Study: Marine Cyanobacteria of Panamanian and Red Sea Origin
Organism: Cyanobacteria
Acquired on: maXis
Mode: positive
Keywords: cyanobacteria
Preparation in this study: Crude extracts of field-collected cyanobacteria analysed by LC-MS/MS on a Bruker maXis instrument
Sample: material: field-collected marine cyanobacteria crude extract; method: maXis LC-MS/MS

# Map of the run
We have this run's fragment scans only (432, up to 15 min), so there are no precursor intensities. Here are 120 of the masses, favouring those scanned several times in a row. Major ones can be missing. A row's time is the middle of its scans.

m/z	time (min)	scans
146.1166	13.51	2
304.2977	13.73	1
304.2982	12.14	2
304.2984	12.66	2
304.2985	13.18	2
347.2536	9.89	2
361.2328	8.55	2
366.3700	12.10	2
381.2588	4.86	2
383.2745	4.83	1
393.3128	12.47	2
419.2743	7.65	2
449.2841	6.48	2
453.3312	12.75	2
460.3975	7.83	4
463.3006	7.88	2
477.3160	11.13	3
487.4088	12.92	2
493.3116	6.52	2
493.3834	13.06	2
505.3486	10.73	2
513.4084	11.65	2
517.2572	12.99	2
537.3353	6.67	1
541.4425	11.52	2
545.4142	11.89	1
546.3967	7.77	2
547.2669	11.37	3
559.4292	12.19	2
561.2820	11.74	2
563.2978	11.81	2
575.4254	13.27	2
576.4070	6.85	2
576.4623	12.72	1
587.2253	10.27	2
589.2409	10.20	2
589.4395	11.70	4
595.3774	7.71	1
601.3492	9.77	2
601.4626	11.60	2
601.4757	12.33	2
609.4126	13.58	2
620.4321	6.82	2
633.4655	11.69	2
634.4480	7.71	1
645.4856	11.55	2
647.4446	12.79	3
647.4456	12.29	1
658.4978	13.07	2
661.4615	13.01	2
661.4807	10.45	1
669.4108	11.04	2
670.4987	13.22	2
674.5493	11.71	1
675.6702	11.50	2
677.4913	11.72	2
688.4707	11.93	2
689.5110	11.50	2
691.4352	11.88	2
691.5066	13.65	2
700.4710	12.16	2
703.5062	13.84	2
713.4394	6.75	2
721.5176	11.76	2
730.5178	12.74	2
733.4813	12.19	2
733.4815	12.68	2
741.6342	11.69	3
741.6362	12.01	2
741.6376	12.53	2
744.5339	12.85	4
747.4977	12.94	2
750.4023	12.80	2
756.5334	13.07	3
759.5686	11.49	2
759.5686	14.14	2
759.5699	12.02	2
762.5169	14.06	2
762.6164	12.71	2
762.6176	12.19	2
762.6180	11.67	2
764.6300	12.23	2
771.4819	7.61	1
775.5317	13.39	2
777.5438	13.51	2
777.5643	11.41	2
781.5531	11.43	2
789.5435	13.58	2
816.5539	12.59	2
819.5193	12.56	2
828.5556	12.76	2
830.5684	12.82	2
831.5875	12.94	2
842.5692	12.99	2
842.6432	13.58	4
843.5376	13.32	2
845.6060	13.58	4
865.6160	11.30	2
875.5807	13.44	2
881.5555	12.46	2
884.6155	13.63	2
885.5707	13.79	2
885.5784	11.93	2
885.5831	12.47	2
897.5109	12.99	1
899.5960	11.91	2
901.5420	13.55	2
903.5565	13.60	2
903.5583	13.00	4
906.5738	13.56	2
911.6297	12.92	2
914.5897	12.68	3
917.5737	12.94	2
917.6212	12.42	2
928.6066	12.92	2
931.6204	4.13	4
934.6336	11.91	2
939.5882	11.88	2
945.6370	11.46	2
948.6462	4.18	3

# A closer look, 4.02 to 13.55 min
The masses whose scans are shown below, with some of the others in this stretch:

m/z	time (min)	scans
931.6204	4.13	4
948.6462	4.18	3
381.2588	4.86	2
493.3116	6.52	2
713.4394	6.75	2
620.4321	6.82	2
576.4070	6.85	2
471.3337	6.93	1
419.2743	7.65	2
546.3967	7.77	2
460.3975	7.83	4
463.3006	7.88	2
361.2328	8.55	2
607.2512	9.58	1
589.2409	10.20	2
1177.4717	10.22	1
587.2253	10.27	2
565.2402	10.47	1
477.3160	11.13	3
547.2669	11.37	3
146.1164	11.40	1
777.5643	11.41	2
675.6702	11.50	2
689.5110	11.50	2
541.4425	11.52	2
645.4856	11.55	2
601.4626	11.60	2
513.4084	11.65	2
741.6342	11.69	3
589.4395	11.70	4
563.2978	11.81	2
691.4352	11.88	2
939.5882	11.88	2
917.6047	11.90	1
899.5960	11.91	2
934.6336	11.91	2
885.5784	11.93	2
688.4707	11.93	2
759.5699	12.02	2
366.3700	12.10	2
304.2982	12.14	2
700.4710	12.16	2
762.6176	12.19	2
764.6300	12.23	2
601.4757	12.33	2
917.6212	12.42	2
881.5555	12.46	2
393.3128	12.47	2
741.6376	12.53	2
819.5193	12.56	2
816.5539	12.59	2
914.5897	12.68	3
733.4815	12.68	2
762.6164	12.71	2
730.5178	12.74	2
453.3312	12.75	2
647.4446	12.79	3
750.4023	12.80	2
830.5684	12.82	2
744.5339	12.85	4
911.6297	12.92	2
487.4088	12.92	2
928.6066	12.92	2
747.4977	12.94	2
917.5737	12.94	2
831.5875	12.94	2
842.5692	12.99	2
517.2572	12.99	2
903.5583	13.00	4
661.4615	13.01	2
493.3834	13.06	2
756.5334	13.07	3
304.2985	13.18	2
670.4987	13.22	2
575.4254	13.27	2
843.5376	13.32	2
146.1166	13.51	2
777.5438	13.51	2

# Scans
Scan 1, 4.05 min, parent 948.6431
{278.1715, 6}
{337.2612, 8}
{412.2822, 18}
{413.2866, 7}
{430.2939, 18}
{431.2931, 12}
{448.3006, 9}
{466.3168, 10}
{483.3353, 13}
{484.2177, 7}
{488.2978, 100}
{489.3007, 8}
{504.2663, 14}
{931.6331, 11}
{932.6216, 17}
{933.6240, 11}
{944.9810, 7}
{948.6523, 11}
Tentative composition C52H90N3O12+. This ion alone may not settle the call. Estimated probability 0.64.
Peak assignments: 278.1715 = C11H24N3O5+; 931.6331 = C52H87N2O12+ (NH3 lost); 932.6216 = C51H86N3O12+ (CH4 lost); 948.6523 = C52H90N3O12+ precursor

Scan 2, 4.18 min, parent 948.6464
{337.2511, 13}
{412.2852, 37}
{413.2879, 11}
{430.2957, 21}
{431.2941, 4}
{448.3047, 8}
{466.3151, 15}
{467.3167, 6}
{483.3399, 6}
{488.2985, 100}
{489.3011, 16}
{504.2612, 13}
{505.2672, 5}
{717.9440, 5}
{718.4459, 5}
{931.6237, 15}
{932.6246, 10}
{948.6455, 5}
Tentative composition C52H90N3O12+. This ion alone may not settle the call. Estimated probability 0.77.
Peak assignments: 931.6237 = C52H87N2O12+ (NH3 lost); 932.6246 = C51H86N3O12+ (CH4 lost); 948.6455 = C52H90N3O12+ precursor

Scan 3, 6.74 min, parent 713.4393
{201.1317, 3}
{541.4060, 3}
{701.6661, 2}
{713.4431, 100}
Tentative composition C36H66NaO12+. This ion alone may not settle the call.

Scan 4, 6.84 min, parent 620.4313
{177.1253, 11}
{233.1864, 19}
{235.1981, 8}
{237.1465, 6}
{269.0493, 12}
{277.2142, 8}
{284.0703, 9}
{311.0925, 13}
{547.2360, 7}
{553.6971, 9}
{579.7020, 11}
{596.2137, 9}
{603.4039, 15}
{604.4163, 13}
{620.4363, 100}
Tentative composition C32H62NO10+. This scan alone may not settle the call.

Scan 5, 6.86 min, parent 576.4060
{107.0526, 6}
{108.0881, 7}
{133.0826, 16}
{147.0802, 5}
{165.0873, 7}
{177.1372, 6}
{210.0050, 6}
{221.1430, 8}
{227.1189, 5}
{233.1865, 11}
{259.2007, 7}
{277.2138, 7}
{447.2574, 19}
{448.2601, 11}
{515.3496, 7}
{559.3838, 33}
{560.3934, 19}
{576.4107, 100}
Ion formula C30H58NO9+; adduct and structure open. Estimated probability 0.98. Class: Benzene and substituted derivatives. This scan alone may not settle the call.
Peak assignments: 147.0802 = C10H11O+; 277.2138 = C18H29O2+; 447.2574 = C22H39O9+ (C8H19N lost); 559.3838 = C30H55O9+ (NH3 lost); 576.4107 = C30H58NO9+ precursor

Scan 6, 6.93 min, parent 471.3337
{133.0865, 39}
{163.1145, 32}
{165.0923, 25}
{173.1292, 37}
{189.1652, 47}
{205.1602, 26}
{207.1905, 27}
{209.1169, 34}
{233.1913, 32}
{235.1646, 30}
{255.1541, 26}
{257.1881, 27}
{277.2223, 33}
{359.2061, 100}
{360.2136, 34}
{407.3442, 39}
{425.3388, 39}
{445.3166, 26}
Tentative composition C26H47O7+. This ion alone may not settle the call. Estimated probability 0.67.
Peak assignments: 165.0923 = C10H13O2+; 189.1652 = C14H21+; 205.1602 = C14H21O+; 209.1169 = C12H17O3+; 233.1913 = C16H25O+; 257.1881 = C18H25O+; 359.2061 = C18H31O7+ (C8H16 lost); 445.3166 = C24H45O7+ (C2H2 lost)

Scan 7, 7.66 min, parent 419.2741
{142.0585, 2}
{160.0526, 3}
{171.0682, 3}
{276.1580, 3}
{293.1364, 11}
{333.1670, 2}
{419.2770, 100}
Likely formula C23H40O5 ([M+Na]+, ion C23H40NaO5+). This ion alone may not settle the call. Estimated probability 0.80.
Peak assignments: 293.1364 = C14H22NaO5+ (C9H18 lost); 333.1670 = C17H26NaO5+ (C6H14 lost); 419.2770 = C23H40NaO5+ precursor

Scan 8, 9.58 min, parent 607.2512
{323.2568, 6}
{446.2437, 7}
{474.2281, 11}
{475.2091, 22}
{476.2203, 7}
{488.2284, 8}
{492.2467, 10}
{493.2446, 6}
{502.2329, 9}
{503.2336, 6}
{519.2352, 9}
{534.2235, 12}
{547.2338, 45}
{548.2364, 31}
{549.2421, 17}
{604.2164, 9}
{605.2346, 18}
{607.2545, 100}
Tentative composition C32H40NaO10+. Estimated probability 0.59.
Peak assignments: 475.2091 = C27H32NaO6+ (C5H8O4 lost); 503.2336 = C27H35O9+ (C5H5NaO lost); 607.2545 = C32H40NaO10+ precursor

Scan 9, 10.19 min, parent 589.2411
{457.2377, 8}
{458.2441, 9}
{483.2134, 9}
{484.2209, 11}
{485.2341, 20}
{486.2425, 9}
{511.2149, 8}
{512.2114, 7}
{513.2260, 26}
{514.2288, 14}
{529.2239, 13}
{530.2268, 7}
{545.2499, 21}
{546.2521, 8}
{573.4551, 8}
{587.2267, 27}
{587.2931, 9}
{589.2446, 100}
Tentative composition C35H33N4O5+. Estimated probability 0.58.
Peak assignments: 458.2441 = C33H32NO+ (C2HN3O4 lost); 484.2209 = C29H30N3O4+ (C6H3NO lost); 511.2149 = C33H27N4O2+ (C2H6O3 lost); 513.2260 = C33H29N4O2+ (C2H4O3 lost); 529.2239 = C33H29N4O3+ (C2H4O2 lost); 545.2499 = C34H33N4O3+ (CO2 lost); 589.2446 = C35H33N4O5+ precursor
Possible structures for C35H32N4O5 [M+H]+ (probability): C=Cc1c(C)c2cc3nc(c4c5[nH]c(cc6nc(cc1[nH]2)C(C)=C6CC)c(C)c5C(=O)C4C(=O)OC)C(C=CC(=O)O)=C3C: 0.47; something else: 0.53

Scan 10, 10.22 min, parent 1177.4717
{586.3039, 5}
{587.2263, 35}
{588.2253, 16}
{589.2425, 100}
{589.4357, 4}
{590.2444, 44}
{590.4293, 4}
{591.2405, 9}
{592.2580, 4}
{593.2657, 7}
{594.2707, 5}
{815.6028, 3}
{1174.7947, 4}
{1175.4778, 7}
Tentative composition C70H65N8O10+. This ion alone may not settle the call. Much of the strong signal is not assigned to this ion.

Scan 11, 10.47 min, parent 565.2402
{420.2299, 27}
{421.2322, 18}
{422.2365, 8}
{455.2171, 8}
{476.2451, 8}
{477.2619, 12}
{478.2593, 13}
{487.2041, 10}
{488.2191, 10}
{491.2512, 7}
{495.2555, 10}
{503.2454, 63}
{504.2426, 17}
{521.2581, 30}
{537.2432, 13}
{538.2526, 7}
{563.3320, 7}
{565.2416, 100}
Tentative composition C30H38NaO9+. Estimated probability 0.57.
Peak assignments: 421.2322 = C25H34NaO4+ (C5H4O5 lost); 455.2171 = C28H32NaO4+ (C2H6O5 lost); 487.2041 = C28H32NaO6+ (C2H6O3 lost); 503.2454 = C29H36NaO6+ (CH2O3 lost); 537.2432 = C29H38NaO8+ (CO lost); 565.2416 = C30H38NaO9+ precursor

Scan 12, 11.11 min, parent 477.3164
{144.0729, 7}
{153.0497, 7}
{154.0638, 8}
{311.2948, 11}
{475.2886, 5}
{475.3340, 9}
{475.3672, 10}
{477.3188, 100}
Tentative composition C26H46NaO6+. This scan alone may not settle the call.

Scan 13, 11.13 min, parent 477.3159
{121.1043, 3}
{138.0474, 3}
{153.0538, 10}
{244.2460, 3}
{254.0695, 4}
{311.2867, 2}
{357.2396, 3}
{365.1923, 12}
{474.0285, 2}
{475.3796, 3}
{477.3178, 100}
Likely formula C26H46O6 ([M+Na]+, ion C26H46NaO6+). This scan alone may not settle the call. Estimated probability 0.78.
Peak assignments: 365.1923 = C18H30NaO6+ (C8H16 lost); 477.3178 = C26H46NaO6+ precursor

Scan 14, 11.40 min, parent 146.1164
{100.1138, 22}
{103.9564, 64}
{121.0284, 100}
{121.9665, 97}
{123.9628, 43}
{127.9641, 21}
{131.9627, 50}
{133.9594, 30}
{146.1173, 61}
Tentative composition C7H16NO2+. Much of the strong signal is not assigned to this ion.

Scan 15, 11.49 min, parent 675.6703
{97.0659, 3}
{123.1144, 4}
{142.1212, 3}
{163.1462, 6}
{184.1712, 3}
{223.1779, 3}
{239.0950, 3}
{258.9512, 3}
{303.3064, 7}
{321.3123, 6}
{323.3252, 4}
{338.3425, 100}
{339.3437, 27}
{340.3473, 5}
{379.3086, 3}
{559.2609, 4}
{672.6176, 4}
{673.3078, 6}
Tentative composition C44H87N2O2+. This scan alone may not settle the call. Estimated probability 0.87.
Peak assignments: 303.3064 = C22H39+; 321.3123 = C22H41O+; 338.3425 = C22H44NO+

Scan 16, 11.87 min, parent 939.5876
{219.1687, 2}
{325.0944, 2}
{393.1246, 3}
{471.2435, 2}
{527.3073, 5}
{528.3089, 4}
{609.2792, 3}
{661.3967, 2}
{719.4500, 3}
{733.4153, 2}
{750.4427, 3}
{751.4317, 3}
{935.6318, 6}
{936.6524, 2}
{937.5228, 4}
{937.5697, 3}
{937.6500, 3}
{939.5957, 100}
Tentative composition C56H84NaO10+. This scan alone may not settle the call. Estimated probability 0.81.
Peak assignments: 325.0944 = C15H17O8+; 471.2435 = C27H35O7+; 527.3073 = C33H44NaO4+; 609.2792 = C36H42NaO7+; 751.4317 = C42H64NaO10+ (C14H20 lost); 939.5957 = C56H84NaO10+ precursor

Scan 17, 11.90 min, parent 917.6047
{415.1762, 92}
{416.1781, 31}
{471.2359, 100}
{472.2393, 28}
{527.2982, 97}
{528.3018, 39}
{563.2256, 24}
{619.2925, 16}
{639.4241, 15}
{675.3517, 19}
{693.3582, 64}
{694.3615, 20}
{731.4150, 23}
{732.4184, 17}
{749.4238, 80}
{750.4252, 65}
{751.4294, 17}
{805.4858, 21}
Tentatively CC(C)(C)c1cc(CCC(=O)OCC(CO)(COC(=O)CCc2cc(C(C)(C)C)c(O)c(C(C)(C)C)c2)COC(=O)CCc2cc(C(C)(C)C)c(O)c(C(C)(C)C)c2)cc(C(C)(C)C)c1O (C56H84O10, [M+H]+). Estimated probability 0.57.
Peak assignments: 415.1762 = C23H27O7+; 527.2982 = C31H43O7+; 563.2256 = C32H35O9+; 619.2925 = C36H43O9+; 639.4241 = C39H59O7+; 675.3517 = C40H51O9+; 693.3582 = C40H53O10+; 731.4150 = C44H59O9+ (C12H26O lost); 749.4238 = C44H61O10+ (C12H24 lost); 805.4858 = C48H69O10+ (C8H16 lost)
Possible structures for C56H84O10 [M+H]+ (probability): CC(C)(C)c1cc(CCC(=O)OCC(CO)(COC(=O)CCc2cc(C(C)(C)C)c(O)c(C(C)(C)C)c2)COC(=O)CCc2cc(C(C)(C)C)c(O)c(C(C)(C)C)c2)cc(C(C)(C)C)c1O: 0.57; something else: 0.43

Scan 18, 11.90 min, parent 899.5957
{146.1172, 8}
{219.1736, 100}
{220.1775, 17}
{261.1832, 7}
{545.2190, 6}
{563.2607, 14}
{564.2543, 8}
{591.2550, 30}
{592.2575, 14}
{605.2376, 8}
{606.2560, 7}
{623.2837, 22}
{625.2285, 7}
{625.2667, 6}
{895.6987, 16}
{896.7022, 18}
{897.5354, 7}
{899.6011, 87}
Tentative composition C56H83O9+. This ion alone may not settle the call. Estimated probability 0.63.
Peak assignments: 219.1736 = C15H23O+; 261.1832 = C17H25O2+; 545.2190 = C32H33O8+; 563.2607 = C33H39O8+; 591.2550 = C34H39O9+; 899.6011 = C56H83O9+ precursor

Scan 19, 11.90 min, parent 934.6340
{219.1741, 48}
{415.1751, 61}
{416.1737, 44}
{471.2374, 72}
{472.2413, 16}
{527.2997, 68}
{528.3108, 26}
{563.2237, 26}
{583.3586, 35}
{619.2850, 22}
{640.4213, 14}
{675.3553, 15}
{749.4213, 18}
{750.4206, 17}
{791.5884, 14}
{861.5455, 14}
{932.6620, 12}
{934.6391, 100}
Appears at about the same time as scan 17, and together they fit one molecule, C56H84O10, as [M+H]+ there and [M+NH4]+ here. So this ion is probably C56H88NO10+.
Peak assignments: 219.1741 = C15H23O+; 415.1751 = C23H27O7+; 416.1737 = C22H26NO7+; 527.2997 = C31H43O7+; 583.3586 = C35H51O7+; 640.4213 = C38H58NO7+; 749.4213 = C44H61O10+ (C12H27N lost); 750.4206 = C43H60NO10+ (C13H28 lost); 861.5455 = C52H77O10+ (C4H11N lost); 934.6391 = C56H88NO10+ precursor

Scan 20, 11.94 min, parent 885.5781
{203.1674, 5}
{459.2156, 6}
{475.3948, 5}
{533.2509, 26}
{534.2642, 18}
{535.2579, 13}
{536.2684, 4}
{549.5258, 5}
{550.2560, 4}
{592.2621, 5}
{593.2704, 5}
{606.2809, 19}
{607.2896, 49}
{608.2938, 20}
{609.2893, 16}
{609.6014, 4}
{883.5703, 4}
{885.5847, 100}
Likely formula C56H76N4O5 ([M+H]+, ion C56H77N4O5+). Estimated probability 0.71.
Peak assignments: 533.2509 = C33H33N4O3+; 534.2642 = C35H36NO4+; 535.2579 = C34H35N2O4+; 550.2560 = C35H36NO5+; 593.2704 = C35H37N4O5+; 607.2896 = C36H39N4O5+; 885.5847 = C56H77N4O5+ precursor
Possible structures for C56H76N4O5 [M+H]+ (probability): C=CC1=C(C)C2=NC1=CC1=NC(=CC3=C(C)C4=C(O)C(CC(=O)OC)C(=C5NC(=C2)C(C)C5CCC(=O)OCC=C(C)CCCC(C)CCCC(C)CCCC(C)C)C4=N3)C(CC)=C1C: 0.50; something else: 0.50

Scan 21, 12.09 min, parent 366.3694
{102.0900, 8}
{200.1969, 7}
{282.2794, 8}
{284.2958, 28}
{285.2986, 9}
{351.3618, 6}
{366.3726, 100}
[M+H]+ of C24H47NO; probably N-cyclohexyloctadecanamide, CCCCCCCCCCCCCCCCCC(=O)NC1CCCCC1 or a near isomer. Estimated probability 0.74.
Peak assignments: 102.0900 = C5H12NO+; 282.2794 = C18H36NO+ (C6H12 lost); 284.2958 = C18H38NO+ (C6H10 lost); 366.3726 = C24H48NO+ precursor

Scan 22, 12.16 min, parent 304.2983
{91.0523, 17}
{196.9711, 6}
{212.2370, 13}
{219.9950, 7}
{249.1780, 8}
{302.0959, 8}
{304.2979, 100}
Tentative composition C21H38N+.

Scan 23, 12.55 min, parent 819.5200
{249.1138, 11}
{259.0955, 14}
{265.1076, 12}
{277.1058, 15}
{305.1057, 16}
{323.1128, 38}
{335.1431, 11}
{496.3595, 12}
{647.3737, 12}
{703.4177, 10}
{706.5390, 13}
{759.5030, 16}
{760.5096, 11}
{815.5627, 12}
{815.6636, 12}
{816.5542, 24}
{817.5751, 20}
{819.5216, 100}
Likely formula C44H76O12 ([M+Na]+, ion C44H76NaO12+). This scan alone may not settle the call. Estimated probability 0.70.
Peak assignments: 249.1138 = C14H17O4+; 647.3737 = C34H56NaO10+ (C10H20O2 lost); 759.5030 = C42H72NaO10+ (C2H4O2 lost); 819.5216 = C44H76NaO12+ precursor

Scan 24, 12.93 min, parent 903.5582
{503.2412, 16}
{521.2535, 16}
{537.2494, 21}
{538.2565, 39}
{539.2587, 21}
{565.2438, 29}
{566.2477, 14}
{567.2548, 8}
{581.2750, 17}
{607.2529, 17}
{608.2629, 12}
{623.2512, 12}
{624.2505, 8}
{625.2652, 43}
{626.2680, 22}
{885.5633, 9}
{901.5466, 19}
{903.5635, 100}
Likely formula C55H74N4O7 ([M+H]+, ion C55H75N4O7+). Estimated probability 0.70. Class: Tetrapyrroles and derivatives. This scan alone may not settle the call.
Peak assignments: 537.2494 = C32H33N4O4+; 565.2438 = C33H33N4O5+; 581.2750 = C34H37N4O5+; 607.2529 = C35H35N4O6+; 608.2629 = C37H38NO7+; 623.2512 = C35H35N4O7+; 625.2652 = C35H37N4O7+; 885.5633 = C55H73N4O6+ (H2O lost); 903.5635 = C55H75N4O7+ precursor
Possible structures for C55H74N4O7 [M+H]+ (probability): C=Cc1c(C)c2cc3nc(c4c5nc(cc6[nH]c(cc1[nH]2)c(C)c6CC)C(C)=C5C(=O)OC4(O)C(=O)OC)C(CCC(=O)OCC=C(C)CCCC(C)CCCC(C)CCCC(C)C)C3C: 0.34; something else: 0.66

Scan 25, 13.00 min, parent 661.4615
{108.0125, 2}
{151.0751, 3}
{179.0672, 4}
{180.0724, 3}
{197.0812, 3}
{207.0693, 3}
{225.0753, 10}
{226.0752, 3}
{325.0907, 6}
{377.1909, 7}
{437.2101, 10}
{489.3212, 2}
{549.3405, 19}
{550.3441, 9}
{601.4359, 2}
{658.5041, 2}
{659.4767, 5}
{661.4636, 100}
Tentative composition C37H66NaO8+. Estimated probability 0.57.
Peak assignments: 151.0751 = C9H11O2+; 179.0672 = C8H12NaO3+; 197.0812 = C10H13O4+; 377.1909 = C19H30NaO6+; 437.2101 = C21H34NaO8+; 489.3212 = C27H46NaO6+ (C10H20O2 lost); 549.3405 = C29H50NaO8+ (C8H16 lost); 661.4636 = C37H66NaO8+ precursor

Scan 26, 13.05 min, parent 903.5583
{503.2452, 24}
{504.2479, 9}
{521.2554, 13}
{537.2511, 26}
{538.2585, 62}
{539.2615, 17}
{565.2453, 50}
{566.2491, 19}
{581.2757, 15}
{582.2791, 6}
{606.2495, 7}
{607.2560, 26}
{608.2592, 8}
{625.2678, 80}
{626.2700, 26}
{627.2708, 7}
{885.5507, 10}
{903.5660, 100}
[M+H]+ of C55H74N4O7; a weak lead is C=Cc1c(C)c2cc3nc(c4c5nc(cc6[nH]c(cc1[nH]2)c(C)c6CC)C(C)=C5C(=O)OC4(O)C(=O)OC)C(CCC(=O)OCC=C(C)CCCC(C)CCCC(C)CCCC(C)C)C3C or something close to it. Estimated probability 0.60. Class: Tetrapyrroles and derivatives.
Peak assignments: 537.2511 = C32H33N4O4+; 565.2453 = C33H33N4O5+; 581.2757 = C34H37N4O5+; 606.2495 = C37H36NO7+; 607.2560 = C35H35N4O6+; 625.2678 = C35H37N4O7+; 885.5507 = C55H73N4O6+ (H2O lost); 903.5660 = C55H75N4O7+ precursor

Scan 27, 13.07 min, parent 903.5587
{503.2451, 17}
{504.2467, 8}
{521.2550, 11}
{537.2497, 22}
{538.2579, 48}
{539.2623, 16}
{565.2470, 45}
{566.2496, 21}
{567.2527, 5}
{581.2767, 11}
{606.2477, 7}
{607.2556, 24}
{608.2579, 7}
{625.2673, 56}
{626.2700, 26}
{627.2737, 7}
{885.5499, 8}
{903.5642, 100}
[M+H]+ of C55H74N4O7; a weak lead is C=Cc1c(C)c2cc3nc(c4c5nc(cc6[nH]c(cc1[nH]2)c(C)c6CC)C(C)=C5C(=O)OC4(O)C(=O)OC)C(CCC(=O)OCC=C(C)CCCC(C)CCCC(C)CCCC(C)C)C3C or something close to it. This scan alone may not settle the call. Estimated probability 0.57.
Peak assignments: 537.2497 = C32H33N4O4+; 565.2470 = C33H33N4O5+; 581.2767 = C34H37N4O5+; 606.2477 = C37H36NO7+; 607.2556 = C35H35N4O6+; 625.2673 = C35H37N4O7+; 885.5499 = C55H73N4O6+ (H2O lost); 903.5642 = C55H75N4O7+ precursor

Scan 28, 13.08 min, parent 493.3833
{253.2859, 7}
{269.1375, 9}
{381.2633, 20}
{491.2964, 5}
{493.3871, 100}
Tentative composition C28H54NaO5+. This scan alone may not settle the call.

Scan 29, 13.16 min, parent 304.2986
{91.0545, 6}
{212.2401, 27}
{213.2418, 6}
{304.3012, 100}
Benzododecinium, CCCCCCCCCCCC[N+](C)(C)Cc1ccccc1 or a close isomer (C21H38N, [M]+).

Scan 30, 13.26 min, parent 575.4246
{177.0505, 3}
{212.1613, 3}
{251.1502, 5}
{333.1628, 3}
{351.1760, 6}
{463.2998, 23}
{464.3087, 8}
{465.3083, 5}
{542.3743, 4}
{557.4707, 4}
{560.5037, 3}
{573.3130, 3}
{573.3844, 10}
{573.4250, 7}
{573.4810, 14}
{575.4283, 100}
Tentative composition C33H60NaO6+. This scan alone may not settle the call.

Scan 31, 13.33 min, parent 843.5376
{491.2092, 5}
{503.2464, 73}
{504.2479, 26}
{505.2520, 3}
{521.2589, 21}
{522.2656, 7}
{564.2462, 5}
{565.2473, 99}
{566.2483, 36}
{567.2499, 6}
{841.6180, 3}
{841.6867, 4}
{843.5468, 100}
Likely formula C53H70N4O5 ([M+H]+, ion C53H71N4O5+). Estimated probability 0.71. Class: Tetrapyrroles and derivatives. This scan alone may not settle the call.
Peak assignments: 491.2092 = C30H27N4O3+; 503.2464 = C32H31N4O2+; 521.2589 = C32H33N4O3+; 522.2656 = C34H36NO4+; 564.2462 = C34H34N3O5+; 565.2473 = C33H33N4O5+; 843.5468 = C53H71N4O5+ precursor
Possible structures for C53H70N4O5 [M+H]+ (probability): Aristophyll-C, C=Cc1c(C)c2cc3nc(c4c5[nH]c(cc6nc(cc1[nH]2)C(C)=C6CC)c(C)c5C(=O)OC4=O)C(CCC(=O)OCC=C(C)CCCC(C)CCCC(C)CCCC(C)C)C3C: 0.25; C=CC1=C(C)c2cc3[nH]c(c4c5[nH]c(cc6nc(cc1n2)C(C)=C6CC)c(C)c5C(=O)OC4=O)C(CCC(=O)OCC(C)=CCCC(C)CCCC(C)CCCC(C)CC)C3C: 0.03; something else: 0.72

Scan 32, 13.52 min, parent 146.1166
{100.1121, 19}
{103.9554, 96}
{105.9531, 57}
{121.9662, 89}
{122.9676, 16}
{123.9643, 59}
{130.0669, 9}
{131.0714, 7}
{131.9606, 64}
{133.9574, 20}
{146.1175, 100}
Likely inorganic or metal-containing ion. Estimated probability 0.80.

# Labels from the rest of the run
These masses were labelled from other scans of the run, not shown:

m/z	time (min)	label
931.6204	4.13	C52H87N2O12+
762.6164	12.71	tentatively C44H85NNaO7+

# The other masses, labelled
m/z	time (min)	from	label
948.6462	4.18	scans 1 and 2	tentatively C52H90N3O12+
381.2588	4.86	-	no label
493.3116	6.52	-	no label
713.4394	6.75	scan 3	tentatively C36H66NaO12+
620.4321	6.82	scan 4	tentatively C32H62NO10+
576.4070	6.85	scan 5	probably C30H58NO9+
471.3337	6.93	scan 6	tentatively C26H47O7+
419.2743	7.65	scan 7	probably C23H40O5 [M+Na]+, in a PEG-type series, so probably a contaminant
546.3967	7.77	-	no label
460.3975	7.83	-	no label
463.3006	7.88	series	likely an ethoxylated polymer, one of a series 44.026 Da apart in neutral mass
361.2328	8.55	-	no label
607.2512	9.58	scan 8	tentatively C32H40NaO10+
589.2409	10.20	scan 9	tentatively C35H33N4O5+
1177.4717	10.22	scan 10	tentatively C70H65N8O10+ (the spectrum may be mixed)
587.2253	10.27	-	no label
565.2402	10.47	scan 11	tentatively C30H38NaO9+
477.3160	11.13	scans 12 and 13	probably C26H46O6 [M+Na]+
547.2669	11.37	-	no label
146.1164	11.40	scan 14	tentatively C7H16NO2+ (the spectrum may be mixed)
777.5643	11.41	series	likely an ethoxylated polymer, one of a series 44.026 Da apart in neutral mass
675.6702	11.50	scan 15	tentatively C44H87N2O2+
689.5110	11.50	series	likely an ethoxylated polymer, one of a series 44.026 Da apart in neutral mass
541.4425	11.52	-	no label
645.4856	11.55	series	likely an ethoxylated polymer, one of a series 44.026 Da apart in neutral mass
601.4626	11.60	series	likely an ethoxylated polymer, one of a series 44.026 Da apart in neutral mass
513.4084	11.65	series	likely an ethoxylated polymer, one of a series 44.026 Da apart in neutral mass
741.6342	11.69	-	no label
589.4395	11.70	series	likely an ethoxylated polymer, one of a series 44.026 Da apart in neutral mass
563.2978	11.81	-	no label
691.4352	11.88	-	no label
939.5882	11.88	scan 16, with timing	probably [M+Na]+ of the molecule that gives 917.6047 (C56H84O10), usually a lab contaminant
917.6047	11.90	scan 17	tentatively CC(C)(C)c1cc(CCC(=O)OCC(CO)(COC(=O)CCc2cc(C(C)(C)C)c(O)c(C(C)(C)C)c2)COC(=O)CCc2cc(C(C)(C)C)c(O)c(C(C)(C)C)c2)cc(C(C)(C)C)c1O, C56H84O10 [M+H]+, usually a lab contaminant
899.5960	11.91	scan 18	tentatively C56H83O9+
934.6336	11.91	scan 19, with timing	probably [M+NH4]+ of the molecule that gives 917.6047 (C56H84O10), usually a lab contaminant
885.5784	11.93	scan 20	probably C56H76N4O5 [M+H]+
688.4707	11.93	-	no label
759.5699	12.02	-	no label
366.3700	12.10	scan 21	likely N-cyclohexyloctadecanamide or an isomer, C24H47NO [M+H]+, usually a lab contaminant
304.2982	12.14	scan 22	tentatively C21H38N+
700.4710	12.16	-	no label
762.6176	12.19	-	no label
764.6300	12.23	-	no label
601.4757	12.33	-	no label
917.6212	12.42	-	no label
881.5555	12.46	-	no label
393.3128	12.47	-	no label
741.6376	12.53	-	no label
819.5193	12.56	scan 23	probably C44H76O12 [M+Na]+
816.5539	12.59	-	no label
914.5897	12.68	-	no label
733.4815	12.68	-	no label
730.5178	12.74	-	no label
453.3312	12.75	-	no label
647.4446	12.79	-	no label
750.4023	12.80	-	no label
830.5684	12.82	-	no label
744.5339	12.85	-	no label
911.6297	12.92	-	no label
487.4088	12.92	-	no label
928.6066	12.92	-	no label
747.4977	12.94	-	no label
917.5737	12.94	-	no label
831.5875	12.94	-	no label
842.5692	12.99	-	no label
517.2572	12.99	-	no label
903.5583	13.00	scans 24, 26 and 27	tentatively C=Cc1c(C)c2cc3nc(c4c5nc(cc6[nH]c(cc1[nH]2)c(C)c6CC)C(C)=C5C(=O)OC4(O)C(=O)OC)C(CCC(=O)OCC=C(C)CCCC(C)CCCC(C)CCCC(C)C)C3C or an isomer, C55H74N4O7 [M+H]+
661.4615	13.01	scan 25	tentatively C37H66NaO8+
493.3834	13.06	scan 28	tentatively C28H54NaO5+
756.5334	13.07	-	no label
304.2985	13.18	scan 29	likely Benzododecinium or an isomer, C21H38N [M]+, usually a lab contaminant
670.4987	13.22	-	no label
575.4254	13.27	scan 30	tentatively C33H60NaO6+
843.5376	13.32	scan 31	probably C53H70N4O5 [M+H]+
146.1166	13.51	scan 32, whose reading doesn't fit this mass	no label
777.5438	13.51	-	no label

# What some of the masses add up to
- At 11.90 min, 3 masses probably come from one molecule, tentatively CC(C)(C)c1cc(CCC(=O)OCC(CO)(COC(=O)CCc2cc(C(C)(C)C)c(O)c(C(C)(C)C)c2)COC(=O)CCc2cc(C(C)(C)C)c(O)c(C(C)(C)C)c2)cc(C(C)(C)C)c1O (C56H84O10), usually a lab contaminant: 917.6047 [M+H]+, 939.5882 [M+Na]+ and 934.6336 [M+NH4]+.